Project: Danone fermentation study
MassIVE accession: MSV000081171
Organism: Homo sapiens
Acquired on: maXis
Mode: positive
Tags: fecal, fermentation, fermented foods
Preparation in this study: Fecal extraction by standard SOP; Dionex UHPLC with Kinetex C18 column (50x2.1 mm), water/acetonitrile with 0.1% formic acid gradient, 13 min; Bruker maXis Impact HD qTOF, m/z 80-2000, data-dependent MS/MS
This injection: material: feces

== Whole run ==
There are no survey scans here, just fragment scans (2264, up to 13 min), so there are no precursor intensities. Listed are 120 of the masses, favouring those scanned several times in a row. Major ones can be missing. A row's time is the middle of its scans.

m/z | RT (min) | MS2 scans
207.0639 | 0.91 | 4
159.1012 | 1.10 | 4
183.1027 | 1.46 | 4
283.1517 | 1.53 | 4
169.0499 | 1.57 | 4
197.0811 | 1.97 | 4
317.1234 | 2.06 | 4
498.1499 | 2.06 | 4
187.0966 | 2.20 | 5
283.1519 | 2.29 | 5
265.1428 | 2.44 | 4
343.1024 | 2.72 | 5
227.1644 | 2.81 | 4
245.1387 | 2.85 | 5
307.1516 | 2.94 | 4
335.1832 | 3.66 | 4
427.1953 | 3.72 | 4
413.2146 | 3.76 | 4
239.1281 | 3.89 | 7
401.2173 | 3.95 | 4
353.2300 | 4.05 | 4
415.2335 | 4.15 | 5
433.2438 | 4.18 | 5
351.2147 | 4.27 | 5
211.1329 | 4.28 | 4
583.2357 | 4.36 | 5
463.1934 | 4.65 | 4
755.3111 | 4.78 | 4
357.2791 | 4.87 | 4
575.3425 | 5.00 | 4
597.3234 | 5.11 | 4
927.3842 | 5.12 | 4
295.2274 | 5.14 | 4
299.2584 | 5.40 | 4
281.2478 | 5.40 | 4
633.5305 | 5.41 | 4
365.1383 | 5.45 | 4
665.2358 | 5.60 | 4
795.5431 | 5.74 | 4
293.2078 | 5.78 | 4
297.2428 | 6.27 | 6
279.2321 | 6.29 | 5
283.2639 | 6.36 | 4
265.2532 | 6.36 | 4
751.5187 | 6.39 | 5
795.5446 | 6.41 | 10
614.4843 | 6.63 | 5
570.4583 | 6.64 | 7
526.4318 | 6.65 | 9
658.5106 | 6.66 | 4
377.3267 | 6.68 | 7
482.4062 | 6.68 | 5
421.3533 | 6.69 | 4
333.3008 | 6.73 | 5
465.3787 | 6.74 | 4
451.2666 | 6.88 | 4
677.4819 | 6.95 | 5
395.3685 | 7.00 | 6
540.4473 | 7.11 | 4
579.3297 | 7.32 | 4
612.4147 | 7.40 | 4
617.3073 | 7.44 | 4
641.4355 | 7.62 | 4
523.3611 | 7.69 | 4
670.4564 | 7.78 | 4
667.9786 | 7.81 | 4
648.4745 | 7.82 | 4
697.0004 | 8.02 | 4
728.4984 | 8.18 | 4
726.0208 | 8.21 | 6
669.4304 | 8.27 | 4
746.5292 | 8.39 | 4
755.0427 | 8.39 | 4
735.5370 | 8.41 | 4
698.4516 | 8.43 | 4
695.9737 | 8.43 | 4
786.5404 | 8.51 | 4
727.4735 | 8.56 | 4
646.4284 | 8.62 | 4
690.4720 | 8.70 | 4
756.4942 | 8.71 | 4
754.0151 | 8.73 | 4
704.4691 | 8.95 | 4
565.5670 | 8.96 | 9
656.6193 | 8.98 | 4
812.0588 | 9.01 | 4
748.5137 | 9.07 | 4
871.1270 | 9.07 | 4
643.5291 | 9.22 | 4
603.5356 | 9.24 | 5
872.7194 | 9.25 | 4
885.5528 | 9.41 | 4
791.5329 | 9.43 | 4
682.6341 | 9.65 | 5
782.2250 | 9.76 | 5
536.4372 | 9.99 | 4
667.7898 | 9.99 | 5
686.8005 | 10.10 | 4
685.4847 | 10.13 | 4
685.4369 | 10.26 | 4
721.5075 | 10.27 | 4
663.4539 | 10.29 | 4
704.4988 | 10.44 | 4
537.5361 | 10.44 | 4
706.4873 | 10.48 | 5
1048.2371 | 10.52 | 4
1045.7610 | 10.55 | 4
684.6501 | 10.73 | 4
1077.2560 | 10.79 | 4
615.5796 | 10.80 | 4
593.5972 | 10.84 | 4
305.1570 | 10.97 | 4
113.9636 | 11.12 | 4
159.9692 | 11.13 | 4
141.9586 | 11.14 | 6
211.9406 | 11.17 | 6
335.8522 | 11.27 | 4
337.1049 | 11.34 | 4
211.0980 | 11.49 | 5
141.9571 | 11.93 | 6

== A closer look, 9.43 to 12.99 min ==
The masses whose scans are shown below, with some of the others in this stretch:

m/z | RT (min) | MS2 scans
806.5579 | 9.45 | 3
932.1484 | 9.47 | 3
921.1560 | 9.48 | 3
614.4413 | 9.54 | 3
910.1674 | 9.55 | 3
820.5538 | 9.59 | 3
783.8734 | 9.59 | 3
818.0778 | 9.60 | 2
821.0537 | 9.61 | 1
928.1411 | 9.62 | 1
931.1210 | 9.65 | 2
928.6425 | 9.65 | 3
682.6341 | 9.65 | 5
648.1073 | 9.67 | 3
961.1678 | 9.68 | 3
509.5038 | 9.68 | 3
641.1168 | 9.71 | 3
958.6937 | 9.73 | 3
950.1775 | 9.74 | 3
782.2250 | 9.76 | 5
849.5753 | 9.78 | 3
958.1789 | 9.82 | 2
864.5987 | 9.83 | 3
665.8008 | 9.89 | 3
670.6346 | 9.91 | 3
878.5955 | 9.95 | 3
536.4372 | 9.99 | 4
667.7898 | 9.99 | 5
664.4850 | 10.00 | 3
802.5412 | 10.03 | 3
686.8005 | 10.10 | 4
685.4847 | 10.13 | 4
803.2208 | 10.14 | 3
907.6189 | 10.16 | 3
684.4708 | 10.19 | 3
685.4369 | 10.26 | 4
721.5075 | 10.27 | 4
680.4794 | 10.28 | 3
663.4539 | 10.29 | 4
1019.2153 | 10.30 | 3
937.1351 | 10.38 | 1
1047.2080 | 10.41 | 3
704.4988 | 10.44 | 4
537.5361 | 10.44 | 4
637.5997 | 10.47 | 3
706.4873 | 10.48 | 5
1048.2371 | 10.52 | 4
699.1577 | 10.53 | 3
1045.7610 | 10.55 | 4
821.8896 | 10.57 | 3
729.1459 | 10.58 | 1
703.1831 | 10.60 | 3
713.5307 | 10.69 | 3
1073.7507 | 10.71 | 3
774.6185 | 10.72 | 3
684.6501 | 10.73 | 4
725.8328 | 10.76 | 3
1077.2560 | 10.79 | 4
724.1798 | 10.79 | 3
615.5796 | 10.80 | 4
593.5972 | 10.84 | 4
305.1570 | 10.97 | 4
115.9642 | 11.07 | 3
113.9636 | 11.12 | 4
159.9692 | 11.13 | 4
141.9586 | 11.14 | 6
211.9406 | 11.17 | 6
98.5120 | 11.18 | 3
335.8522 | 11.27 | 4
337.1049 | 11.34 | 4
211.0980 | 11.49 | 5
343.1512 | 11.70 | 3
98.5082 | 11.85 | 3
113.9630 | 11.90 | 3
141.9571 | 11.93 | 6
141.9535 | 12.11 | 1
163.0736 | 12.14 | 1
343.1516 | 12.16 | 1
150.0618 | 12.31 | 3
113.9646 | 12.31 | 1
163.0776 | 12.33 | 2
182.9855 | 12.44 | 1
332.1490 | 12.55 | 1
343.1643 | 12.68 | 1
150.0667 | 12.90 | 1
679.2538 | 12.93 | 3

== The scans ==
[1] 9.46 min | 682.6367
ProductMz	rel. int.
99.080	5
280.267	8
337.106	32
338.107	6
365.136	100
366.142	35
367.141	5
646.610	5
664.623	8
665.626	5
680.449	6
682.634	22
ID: The ion is C42H84NO5+.

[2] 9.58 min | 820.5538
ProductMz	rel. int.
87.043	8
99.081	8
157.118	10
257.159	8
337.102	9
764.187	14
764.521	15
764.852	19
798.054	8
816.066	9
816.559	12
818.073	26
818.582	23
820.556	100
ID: Low-mass fragments fit 99.081 C6H11O+, 87.043 C4H7O2+.

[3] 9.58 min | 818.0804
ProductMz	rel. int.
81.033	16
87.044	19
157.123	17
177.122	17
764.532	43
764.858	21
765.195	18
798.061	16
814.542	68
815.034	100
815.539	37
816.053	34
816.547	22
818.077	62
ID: Low-mass fragments fit 157.123 C9H17O2+, 87.044 C4H7O2+.

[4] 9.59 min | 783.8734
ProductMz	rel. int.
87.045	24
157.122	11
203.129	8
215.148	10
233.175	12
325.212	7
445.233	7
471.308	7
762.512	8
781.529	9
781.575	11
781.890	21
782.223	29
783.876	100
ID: Low-mass fragments fit 87.045 C4H7O2+.

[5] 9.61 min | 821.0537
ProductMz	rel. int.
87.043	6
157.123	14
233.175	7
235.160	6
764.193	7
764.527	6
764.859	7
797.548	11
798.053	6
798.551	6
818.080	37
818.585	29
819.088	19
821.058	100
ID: Low-mass fragments fit 157.123 C9H17O2+.

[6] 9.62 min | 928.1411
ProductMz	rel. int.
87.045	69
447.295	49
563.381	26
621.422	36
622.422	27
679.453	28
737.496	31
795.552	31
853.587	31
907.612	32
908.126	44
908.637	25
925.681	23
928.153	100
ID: Low-mass fragments fit 87.045 C4H7O2+.

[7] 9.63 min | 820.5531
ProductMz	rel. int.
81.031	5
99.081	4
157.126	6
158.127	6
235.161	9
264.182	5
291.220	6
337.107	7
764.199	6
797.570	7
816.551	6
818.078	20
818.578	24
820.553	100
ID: Low-mass fragments fit 99.081 C6H11O+.

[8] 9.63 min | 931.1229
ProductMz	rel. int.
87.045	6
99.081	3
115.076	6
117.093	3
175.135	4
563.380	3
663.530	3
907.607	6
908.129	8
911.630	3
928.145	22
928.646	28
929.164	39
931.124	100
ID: Low-mass fragments fit 115.076 C6H11O2+, 99.081 C6H11O+, 87.045 C4H7O2+.

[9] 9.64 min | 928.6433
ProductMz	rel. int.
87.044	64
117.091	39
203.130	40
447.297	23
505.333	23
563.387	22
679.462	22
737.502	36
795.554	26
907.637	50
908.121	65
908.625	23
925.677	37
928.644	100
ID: Low-mass fragments fit 117.091 C6H13O2+, 87.044 C4H7O2+.

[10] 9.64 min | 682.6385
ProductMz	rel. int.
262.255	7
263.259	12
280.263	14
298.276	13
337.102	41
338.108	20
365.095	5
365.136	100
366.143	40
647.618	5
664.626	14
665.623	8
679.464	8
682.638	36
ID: The ion is C42H84NO5+.

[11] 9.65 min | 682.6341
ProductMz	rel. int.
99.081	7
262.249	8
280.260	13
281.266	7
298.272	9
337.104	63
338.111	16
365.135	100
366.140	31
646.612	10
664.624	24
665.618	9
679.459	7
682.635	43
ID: The ion is C42H84NO5+.

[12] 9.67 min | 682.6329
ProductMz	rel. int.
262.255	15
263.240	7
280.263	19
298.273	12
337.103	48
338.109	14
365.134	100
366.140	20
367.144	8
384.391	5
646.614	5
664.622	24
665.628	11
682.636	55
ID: The ion is C42H84NO5+.

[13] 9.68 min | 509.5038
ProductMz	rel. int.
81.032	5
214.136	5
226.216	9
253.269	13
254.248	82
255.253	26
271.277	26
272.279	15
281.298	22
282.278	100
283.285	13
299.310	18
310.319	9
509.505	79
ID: Tentatively N-[2-(tetradecanoylamino)ethyl]hexadecanamide, CCCCCCCCCCCCCCCC(=O)NCCNC(=O)CCCCCCCCCCCCC or a related isomer (C32H64N2O2, [M+H]+). This scan alone may not settle the call.
Assigned peaks:
226.216 C14H28NO+
254.248 C16H32NO+
282.278 C18H36NO+
509.505 precursor

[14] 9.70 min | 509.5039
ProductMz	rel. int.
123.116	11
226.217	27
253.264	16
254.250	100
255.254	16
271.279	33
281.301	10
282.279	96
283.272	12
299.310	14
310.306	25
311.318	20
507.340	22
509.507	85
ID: The ion is C32H65N2O2+. This scan alone may not settle the call.

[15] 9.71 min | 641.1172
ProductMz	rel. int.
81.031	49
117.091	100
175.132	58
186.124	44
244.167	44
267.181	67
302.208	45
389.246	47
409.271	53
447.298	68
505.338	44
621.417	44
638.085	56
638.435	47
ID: Ion formula probably C30H25O16+. This scan alone may not settle the call. Some main peaks are unassigned, so the spectrum may be mixed.

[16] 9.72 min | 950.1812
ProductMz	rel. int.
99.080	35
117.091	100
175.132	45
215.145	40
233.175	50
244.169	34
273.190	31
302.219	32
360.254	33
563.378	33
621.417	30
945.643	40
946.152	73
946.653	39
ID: Low-mass fragments fit 117.091 C6H13O2+.

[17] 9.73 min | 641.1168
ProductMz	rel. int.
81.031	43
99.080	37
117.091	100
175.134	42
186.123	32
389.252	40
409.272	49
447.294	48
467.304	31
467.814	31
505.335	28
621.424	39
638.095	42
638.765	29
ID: Ion formula probably C30H25O16+. This scan alone may not settle the call. Some main peaks are unassigned, so the spectrum may be mixed.

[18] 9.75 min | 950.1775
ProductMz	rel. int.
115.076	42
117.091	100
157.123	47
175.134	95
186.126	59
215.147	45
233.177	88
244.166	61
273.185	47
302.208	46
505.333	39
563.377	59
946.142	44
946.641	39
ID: Low-mass fragments fit 157.123 C9H17O2+, 115.076 C6H11O2+.

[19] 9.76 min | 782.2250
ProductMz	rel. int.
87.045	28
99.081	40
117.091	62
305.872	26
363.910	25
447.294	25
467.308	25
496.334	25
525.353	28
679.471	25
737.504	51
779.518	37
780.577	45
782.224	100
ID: Low-mass fragments fit 117.091 C6H13O2+, 99.081 C6H11O+, 87.045 C4H7O2+.

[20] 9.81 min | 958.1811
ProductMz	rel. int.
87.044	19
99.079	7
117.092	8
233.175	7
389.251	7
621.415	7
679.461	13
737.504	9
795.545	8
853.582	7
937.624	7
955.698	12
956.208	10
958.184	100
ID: Low-mass fragments fit 117.092 C6H13O2+, 87.044 C4H7O2+.

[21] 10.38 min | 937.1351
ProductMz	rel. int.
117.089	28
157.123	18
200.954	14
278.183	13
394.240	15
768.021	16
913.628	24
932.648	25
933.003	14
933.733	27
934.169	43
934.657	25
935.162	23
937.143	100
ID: Low-mass fragments fit 157.123 C9H17O2+.

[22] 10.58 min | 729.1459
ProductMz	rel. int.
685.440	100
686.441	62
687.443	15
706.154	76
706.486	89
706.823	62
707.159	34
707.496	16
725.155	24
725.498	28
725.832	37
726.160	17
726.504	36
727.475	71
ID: Not annotated.

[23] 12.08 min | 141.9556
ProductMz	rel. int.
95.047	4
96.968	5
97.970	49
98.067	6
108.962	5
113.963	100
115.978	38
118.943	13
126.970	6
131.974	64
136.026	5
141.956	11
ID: Reads as inorganic or metal-containing ion.

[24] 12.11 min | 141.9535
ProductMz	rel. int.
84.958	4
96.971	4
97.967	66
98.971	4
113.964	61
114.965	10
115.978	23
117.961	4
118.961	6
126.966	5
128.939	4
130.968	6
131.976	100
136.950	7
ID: Reads as inorganic or metal-containing ion.

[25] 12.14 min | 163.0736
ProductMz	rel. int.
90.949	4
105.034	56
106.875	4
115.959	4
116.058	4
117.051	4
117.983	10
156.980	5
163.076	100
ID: Ion C10H11O2+, likely [M+H]+ of C10H10O2; structure open.
Structure candidates for C10H10O2 [M+H]+, most likely first:
Benzoylacetone, CC(=O)CC(=O)c1ccccc1 21%
Allyl benzoate, C=CCOC(=O)c1ccccc1 17%
1-(7-methoxycyclohepta-1,3,4,6-tetraen-1-yl)ethanone, COC1=CC=C=CC=C1C(C)=O 15%
cyclopropyl benzoate, O=C(OC1CC1)c1ccccc1 4%
none of these 43%
Assigned peaks:
105.034 C7H5O+ loss of C3H6O
163.076 precursor

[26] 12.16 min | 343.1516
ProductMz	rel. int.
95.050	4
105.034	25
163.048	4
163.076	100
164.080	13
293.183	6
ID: [M+H]+ of C20H22O5; best candidate, uncertain: Di(propylene glycol) dibenzoate, CC(COCC(C)OC(=O)c1ccccc1)OC(=O)c1ccccc1. This scan alone may not settle the call.
Structure candidates for C20H22O5 [M+H]+, most likely first:
Di(propylene glycol) dibenzoate, CC(COCC(C)OC(=O)c1ccccc1)OC(=O)c1ccccc1 50%
2-(2-benzoyloxypropoxy)propyl benzoate, CC(COC(=O)c1ccccc1)OCC(C)OC(=O)c1ccccc1 9%
3-(3-benzoyloxypropoxy)propyl benzoate, O=C(OCCCOCCCOC(=O)c1ccccc1)c1ccccc1 8%
2-(1-benzoyloxypropan-2-yloxy)propyl benzoate, CC(COC(=O)c1ccccc1)OC(C)COC(=O)c1ccccc1 7%
none of these 26%
Assigned peaks:
95.050 C6H7O+
105.034 C7H5O+
163.076 C10H11O2+ loss of C10H12O3

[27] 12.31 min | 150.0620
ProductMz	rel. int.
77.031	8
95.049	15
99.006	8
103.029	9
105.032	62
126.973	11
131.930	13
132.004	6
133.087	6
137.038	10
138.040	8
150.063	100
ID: No annotation.

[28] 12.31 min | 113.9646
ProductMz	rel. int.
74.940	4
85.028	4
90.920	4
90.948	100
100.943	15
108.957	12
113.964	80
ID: Reads as iron adduct ion (FeC2H4NO+).

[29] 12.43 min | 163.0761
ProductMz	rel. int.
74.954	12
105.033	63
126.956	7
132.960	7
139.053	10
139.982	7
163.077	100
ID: Ion formula probably C10H11O2+. This scan alone may not settle the call.
Structure candidates for C10H10O2 [M+H]+, most likely first:
Allyl benzoate, C=CCOC(=O)c1ccccc1 35%
Benzoylacetone, CC(=O)CC(=O)c1ccccc1 12%
none of these 53%
Assigned peaks:
105.033 C7H5O+ loss of C3H6O
163.077 precursor

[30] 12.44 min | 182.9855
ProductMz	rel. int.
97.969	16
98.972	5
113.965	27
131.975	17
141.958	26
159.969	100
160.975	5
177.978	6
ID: Reads as inorganic or metal-containing ion.

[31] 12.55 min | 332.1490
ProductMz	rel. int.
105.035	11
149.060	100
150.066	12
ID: Ion formula probably C18H22NO5+. Another ion of the same compound would help confirm this.
Assigned peaks:
149.060 C9H9O2+ loss of C9H13NO3

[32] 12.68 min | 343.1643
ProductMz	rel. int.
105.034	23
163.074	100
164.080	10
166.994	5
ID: Ion formula probably C19H23N2O4+. This scan alone may not settle the call.

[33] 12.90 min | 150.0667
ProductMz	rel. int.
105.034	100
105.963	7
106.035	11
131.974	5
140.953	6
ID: Ion formula probably C7H8N3O+. This scan alone may not settle the call.

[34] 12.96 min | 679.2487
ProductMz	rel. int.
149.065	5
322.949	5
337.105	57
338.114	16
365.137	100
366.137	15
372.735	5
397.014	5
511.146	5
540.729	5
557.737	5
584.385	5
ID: Ion formula probably C35H35N8O5S+. This scan alone may not settle the call.
Structure candidates for C35H34N8O5S [M+H]+, most likely first:
[C-]#[N+]C(=Cc1cc2c(s1)-c1ccc(N(C)CCOC(=O)NCc3ccc(COc4nc(N)nc5nc[nH]c45)cc3)cc1C2(C)C)C(=O)OC 22%
COC(=O)C(C#N)=Cc1cc2c(s1)-c1ccc(N(C)CCOC(=O)NCc3ccc(COc4nc(N)nc5nc[nH]c45)cc3)cc1C2(C)C 11%
none of these 67%

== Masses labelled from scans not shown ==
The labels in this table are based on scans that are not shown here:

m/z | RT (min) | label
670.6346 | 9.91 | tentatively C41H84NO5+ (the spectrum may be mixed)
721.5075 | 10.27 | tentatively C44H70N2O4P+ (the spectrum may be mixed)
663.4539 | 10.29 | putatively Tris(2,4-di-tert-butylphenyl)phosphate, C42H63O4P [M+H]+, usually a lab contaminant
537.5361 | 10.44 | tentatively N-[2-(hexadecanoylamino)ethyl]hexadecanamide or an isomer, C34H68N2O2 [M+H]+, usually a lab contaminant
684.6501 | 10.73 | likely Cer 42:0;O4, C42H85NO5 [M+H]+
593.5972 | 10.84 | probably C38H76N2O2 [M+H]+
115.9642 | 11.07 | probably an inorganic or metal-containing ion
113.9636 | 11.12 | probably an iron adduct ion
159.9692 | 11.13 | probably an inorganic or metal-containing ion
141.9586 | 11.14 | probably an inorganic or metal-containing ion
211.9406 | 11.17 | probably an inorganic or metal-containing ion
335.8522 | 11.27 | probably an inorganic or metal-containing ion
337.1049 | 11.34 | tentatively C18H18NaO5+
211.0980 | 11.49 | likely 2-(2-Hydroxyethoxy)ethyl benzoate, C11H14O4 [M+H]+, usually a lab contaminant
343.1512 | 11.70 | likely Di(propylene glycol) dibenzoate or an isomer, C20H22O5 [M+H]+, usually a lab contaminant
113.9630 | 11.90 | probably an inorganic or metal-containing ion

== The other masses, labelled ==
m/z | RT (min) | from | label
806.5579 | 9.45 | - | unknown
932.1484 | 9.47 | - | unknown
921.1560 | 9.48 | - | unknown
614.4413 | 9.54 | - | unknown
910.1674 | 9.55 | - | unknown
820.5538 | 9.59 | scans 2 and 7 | unknown
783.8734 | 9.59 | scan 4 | unknown
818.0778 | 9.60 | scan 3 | unknown
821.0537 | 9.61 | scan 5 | unknown
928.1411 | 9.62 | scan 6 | unknown
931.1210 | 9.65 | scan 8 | unknown
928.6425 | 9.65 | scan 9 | unknown
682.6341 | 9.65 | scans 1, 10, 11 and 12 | probably C42H84NO5+
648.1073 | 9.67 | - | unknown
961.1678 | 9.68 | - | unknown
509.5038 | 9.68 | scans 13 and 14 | tentatively N-[2-(tetradecanoylamino)ethyl]hexadecanamide or an isomer, C32H64N2O2 [M+H]+, usually a lab contaminant
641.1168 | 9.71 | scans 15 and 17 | tentatively C30H25O16+ (the spectrum may be mixed)
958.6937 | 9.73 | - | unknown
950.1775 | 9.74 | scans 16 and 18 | unknown
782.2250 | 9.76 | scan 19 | unknown
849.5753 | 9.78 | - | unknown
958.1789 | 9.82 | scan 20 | unknown
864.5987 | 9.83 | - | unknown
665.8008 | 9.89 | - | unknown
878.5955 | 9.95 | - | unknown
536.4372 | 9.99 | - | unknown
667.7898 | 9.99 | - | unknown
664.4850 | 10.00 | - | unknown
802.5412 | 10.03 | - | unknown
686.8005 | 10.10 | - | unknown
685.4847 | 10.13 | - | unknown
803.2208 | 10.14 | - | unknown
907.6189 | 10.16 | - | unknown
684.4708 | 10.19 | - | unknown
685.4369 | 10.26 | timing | probably [M+Na]+ of the molecule that gives 663.4539 (putatively Tris(2,4-di-tert-butylphenyl)phosphate), usually a lab contaminant
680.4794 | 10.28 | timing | probably [M+NH4]+ of the molecule that gives 663.4539 (putatively Tris(2,4-di-tert-butylphenyl)phosphate), usually a lab contaminant
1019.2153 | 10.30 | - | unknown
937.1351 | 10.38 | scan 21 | unknown
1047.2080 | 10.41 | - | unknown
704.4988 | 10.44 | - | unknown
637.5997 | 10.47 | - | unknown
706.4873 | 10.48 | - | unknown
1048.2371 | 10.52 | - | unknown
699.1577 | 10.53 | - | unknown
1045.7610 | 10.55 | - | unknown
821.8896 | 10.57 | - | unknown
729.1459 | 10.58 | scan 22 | unknown
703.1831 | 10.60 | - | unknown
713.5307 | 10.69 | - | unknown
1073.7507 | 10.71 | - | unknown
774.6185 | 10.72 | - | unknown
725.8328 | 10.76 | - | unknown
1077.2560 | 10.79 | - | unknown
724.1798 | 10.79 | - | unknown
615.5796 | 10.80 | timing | probably [M+Na]+ of the molecule that gives 593.5972 (C38H76N2O2)
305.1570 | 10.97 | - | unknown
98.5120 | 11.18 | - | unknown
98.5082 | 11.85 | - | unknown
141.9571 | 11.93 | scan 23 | probably an inorganic or metal-containing ion
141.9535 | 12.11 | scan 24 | probably an inorganic or metal-containing ion
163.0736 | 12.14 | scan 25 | probably C10H10O2 [M+H]+
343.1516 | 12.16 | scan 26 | tentatively Di(propylene glycol) dibenzoate, C20H22O5 [M+H]+, usually a lab contaminant
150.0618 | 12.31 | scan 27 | unknown
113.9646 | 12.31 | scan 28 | probably an iron adduct ion
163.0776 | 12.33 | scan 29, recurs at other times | tentatively C10H11O2+ (perhaps background, or a peak's tail)
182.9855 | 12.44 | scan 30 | probably an inorganic or metal-containing ion
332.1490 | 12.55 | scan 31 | tentatively C18H22NO5+
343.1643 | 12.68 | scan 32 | tentatively C19H23N2O4+
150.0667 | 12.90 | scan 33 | tentatively C7H8N3O+
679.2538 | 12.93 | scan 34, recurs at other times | tentatively C35H35N8O5S+ (perhaps background, or a peak's tail)

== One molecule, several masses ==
- At 10.29 min, 3 masses probably come from one molecule, putatively Tris(2,4-di-tert-butylphenyl)phosphate (C42H63O4P), usually a lab contaminant: 663.4539 [M+H]+, 685.4369 [M+Na]+ and 680.4794 [M+NH4]+.
- At 10.84 min, 2 masses probably come from one molecule, C38H76N2O2: 593.5972 [M+H]+ and 615.5796 [M+Na]+.